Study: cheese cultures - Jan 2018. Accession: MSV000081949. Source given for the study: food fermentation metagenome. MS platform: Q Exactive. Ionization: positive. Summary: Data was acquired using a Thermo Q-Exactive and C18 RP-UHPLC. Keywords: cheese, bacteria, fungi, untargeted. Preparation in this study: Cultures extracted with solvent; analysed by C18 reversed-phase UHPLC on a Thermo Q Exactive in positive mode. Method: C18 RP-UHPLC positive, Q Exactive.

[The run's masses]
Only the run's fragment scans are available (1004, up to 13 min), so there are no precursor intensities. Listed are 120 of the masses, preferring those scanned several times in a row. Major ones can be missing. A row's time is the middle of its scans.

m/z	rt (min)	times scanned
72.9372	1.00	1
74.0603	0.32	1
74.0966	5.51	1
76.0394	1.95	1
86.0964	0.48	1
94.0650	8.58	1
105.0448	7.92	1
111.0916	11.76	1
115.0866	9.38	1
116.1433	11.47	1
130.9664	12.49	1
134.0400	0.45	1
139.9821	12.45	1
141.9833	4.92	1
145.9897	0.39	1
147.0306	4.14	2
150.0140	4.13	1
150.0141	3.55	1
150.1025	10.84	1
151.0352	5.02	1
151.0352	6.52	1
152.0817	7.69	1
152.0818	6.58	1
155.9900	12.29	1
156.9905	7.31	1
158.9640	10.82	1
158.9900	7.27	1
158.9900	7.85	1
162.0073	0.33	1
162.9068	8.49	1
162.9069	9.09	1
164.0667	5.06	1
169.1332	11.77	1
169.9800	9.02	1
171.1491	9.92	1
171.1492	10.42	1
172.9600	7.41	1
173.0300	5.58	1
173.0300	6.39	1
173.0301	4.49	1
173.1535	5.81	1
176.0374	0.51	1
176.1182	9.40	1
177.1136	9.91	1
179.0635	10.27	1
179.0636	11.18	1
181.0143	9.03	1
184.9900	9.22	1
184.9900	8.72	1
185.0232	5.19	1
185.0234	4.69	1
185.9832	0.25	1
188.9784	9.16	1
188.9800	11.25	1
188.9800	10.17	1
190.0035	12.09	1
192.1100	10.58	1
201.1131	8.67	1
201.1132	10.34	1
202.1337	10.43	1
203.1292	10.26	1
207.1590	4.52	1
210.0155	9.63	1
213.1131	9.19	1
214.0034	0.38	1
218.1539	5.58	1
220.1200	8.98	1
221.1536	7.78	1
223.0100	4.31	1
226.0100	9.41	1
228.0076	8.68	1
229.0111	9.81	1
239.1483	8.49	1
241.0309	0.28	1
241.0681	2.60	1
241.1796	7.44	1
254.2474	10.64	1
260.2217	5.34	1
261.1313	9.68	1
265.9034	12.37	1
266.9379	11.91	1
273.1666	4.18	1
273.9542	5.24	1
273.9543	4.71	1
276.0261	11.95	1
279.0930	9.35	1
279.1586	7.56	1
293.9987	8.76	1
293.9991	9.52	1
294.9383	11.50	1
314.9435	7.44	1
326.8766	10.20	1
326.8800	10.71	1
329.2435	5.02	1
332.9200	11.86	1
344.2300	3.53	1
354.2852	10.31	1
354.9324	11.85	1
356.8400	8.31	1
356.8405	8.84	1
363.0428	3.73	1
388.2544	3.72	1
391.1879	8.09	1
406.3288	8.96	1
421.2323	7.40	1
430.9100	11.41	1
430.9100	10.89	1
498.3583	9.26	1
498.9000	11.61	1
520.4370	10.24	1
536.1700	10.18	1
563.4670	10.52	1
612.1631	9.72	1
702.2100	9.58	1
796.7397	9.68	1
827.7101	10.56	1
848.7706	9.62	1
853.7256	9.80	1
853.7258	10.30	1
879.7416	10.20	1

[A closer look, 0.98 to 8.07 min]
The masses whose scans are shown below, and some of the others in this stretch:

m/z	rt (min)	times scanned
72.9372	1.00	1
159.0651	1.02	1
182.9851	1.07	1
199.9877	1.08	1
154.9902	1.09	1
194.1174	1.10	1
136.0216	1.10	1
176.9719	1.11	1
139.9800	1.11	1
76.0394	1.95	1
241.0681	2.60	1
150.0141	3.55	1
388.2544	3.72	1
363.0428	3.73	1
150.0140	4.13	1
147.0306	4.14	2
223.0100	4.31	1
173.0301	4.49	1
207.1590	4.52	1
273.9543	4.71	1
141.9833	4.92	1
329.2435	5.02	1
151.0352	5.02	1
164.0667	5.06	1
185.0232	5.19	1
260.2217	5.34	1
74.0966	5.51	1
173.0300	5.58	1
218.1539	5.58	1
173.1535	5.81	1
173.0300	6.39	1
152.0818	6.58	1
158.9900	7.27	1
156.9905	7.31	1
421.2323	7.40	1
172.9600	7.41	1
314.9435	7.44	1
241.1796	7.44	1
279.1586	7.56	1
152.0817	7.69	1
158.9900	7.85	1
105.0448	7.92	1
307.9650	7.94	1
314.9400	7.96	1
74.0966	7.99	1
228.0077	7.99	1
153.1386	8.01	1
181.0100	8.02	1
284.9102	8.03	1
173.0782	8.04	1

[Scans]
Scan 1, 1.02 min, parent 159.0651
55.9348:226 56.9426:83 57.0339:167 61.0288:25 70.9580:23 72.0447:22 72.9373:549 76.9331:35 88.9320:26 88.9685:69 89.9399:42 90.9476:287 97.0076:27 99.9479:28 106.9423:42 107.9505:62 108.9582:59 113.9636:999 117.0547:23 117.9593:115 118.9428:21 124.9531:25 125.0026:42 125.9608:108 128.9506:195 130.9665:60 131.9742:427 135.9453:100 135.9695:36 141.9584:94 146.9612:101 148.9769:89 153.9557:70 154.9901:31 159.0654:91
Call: Ion formula probably C7H11O4+. The call may need more than this one scan. Much of the strong signal is not assigned to this ion.

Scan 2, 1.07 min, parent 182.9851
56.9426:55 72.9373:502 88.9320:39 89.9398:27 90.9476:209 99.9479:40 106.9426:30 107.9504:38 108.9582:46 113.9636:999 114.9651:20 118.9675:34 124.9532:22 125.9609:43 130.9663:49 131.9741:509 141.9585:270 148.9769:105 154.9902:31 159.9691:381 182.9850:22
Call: Reads as inorganic or metal-containing ion. (p = 0.80)

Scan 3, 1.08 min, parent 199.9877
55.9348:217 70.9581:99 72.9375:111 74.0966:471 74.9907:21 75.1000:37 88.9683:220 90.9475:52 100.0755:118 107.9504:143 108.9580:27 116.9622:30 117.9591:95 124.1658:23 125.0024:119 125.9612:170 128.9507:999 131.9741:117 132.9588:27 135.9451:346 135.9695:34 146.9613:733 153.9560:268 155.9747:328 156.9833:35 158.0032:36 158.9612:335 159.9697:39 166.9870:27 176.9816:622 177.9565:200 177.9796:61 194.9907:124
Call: Reads as inorganic or metal-containing ion. (p = 0.80)

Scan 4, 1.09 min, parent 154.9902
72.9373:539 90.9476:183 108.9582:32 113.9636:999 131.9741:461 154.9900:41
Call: Reads as inorganic or metal-containing ion. (p = 0.80)

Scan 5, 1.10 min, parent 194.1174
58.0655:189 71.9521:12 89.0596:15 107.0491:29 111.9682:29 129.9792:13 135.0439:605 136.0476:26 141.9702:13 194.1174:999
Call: C11H16NO2+; most likely C11H16NO2 as [M]+. No structure assigned. (p = 0.88).
Ranked candidates for C11H16NO2 [M]+: 0.57 (4-carboxyphenyl)methyl-trimethylazanium, C[N+](C)(C)Cc1ccc(C(=O)O)cc1; 0.06 (3-carboxyphenyl)methyl-trimethylazanium, C[N+](C)(C)Cc1cccc(C(=O)O)c1; 0.37 something else
Peaks: m/z 58.0655 C3H8N+; m/z 107.0491 C7H7O+ (loss of C4H9NO); m/z 135.0439 C8H7O2+ (loss of C3H9N); m/z 194.1174 precursor

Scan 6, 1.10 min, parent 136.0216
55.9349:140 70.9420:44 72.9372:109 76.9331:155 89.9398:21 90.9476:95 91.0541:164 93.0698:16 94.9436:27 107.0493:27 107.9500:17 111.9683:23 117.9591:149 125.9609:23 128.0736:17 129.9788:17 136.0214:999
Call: Reads as inorganic or metal-containing ion. (p = 0.80)

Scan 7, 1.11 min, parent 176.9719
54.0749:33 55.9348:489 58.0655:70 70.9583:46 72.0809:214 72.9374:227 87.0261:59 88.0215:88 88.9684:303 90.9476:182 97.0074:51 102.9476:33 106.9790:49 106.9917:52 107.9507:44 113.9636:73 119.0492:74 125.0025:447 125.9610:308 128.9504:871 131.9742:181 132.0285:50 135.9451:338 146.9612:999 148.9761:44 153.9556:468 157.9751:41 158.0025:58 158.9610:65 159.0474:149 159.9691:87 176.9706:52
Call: Reads as inorganic or metal-containing ion. (p = 0.80)

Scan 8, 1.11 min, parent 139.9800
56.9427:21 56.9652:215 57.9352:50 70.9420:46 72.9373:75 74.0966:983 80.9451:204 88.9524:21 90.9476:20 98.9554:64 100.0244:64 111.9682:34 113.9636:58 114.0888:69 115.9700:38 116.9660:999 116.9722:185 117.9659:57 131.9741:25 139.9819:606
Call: Reads as inorganic or metal-containing ion. (p = 0.80)

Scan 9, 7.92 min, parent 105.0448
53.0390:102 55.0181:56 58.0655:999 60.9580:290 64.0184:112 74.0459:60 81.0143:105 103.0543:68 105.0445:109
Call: Ion formula probably C6H5N2+. The call may need more than this one scan. Much of the strong signal is not assigned to this ion.

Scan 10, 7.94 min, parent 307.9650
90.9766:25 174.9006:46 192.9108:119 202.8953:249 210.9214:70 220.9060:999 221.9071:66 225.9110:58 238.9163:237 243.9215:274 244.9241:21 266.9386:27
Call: Reads as inorganic or metal-containing ion. (p = 0.80)

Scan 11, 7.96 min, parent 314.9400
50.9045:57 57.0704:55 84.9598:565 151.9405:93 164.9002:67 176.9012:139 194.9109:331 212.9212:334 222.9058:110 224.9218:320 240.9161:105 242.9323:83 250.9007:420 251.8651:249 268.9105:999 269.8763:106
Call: Reads as inorganic or metal-containing ion. (p = 0.80)

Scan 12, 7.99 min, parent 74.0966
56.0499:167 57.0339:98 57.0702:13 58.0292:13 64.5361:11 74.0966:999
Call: Ion formula probably C4H12N+.

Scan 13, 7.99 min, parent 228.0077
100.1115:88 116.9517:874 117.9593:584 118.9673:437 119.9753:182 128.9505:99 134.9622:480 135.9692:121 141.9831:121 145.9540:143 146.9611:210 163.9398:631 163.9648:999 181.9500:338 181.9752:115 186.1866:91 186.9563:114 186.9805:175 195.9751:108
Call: Reads as inorganic or metal-containing ion. (p = 0.80)

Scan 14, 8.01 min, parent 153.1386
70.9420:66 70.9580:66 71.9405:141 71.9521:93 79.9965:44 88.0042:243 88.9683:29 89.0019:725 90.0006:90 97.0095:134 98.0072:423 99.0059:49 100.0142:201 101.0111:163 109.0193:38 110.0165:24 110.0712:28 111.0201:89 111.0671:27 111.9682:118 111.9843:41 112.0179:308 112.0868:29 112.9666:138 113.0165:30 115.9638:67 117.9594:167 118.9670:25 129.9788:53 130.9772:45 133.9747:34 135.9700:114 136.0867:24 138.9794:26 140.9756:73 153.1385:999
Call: Ion formula probably C9H17N2+. Another ion of the same compound would help confirm this. Much of the strong signal is not assigned to this ion.

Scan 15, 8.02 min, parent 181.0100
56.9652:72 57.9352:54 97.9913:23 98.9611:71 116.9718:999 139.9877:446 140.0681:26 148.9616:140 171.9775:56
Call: Reads as inorganic or metal-containing ion. (p = 0.80)

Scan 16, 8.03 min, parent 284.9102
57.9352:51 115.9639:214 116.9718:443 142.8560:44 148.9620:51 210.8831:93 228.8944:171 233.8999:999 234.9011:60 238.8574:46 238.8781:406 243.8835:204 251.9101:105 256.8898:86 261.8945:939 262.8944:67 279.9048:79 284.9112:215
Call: Reads as inorganic or metal-containing ion. (p = 0.80)

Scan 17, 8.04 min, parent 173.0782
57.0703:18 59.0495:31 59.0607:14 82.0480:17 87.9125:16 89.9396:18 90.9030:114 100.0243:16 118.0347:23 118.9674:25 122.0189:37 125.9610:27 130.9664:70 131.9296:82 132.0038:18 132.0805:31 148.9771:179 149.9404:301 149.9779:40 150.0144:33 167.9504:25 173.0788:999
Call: Reads as inorganic or metal-containing ion. (p = 0.80)

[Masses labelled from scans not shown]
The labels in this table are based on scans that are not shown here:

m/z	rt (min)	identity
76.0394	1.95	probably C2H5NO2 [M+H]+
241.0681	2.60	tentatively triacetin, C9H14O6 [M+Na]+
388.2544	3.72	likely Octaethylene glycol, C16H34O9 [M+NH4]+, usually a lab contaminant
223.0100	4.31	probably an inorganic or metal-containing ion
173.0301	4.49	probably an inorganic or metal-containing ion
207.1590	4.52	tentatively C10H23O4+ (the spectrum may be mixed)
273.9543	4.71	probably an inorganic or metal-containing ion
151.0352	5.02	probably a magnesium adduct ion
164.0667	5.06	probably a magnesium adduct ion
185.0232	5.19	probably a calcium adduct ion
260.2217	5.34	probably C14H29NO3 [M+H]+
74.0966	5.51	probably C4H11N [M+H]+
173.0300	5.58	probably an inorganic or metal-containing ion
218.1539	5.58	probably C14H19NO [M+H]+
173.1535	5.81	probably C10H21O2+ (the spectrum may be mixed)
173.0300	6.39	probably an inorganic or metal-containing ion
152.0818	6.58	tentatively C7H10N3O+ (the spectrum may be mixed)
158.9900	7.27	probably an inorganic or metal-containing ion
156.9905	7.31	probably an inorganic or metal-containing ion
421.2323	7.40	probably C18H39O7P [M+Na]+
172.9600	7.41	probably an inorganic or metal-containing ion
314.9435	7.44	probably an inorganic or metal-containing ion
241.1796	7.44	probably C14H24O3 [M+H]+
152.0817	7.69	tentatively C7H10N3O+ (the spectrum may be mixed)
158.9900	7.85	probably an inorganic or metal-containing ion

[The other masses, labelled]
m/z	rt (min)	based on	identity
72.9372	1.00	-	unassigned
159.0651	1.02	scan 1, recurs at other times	tentatively C7H11O4+ (the spectrum may be mixed) (perhaps background, or a peak's tail)
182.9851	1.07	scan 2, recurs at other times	probably an inorganic or metal-containing ion (perhaps background, or a peak's tail)
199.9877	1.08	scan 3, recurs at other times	probably an inorganic or metal-containing ion (perhaps background, or a peak's tail)
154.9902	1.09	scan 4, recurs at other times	probably an inorganic or metal-containing ion (perhaps background, or a peak's tail)
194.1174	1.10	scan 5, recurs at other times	probably C11H16NO2 [M]+ (perhaps background, or a peak's tail)
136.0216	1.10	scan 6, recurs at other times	probably an inorganic or metal-containing ion (perhaps background, or a peak's tail)
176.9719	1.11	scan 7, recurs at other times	probably an inorganic or metal-containing ion (perhaps background, or a peak's tail)
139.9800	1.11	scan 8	probably an inorganic or metal-containing ion
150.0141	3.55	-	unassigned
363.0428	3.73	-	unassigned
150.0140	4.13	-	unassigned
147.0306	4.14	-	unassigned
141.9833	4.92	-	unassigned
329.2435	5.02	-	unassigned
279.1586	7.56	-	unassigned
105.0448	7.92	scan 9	tentatively C6H5N2+ (the spectrum may be mixed)
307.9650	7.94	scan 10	probably an inorganic or metal-containing ion
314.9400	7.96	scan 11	probably an inorganic or metal-containing ion
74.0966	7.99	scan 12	tentatively C4H12N+
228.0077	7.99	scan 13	probably an inorganic or metal-containing ion
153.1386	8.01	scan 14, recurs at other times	tentatively C9H17N2+ (the spectrum may be mixed) (perhaps background, or a peak's tail)
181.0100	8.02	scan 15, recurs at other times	probably an inorganic or metal-containing ion (perhaps background, or a peak's tail)
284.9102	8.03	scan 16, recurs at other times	probably an inorganic or metal-containing ion (perhaps background, or a peak's tail)
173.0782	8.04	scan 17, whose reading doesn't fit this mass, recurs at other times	unassigned (perhaps background, or a peak's tail)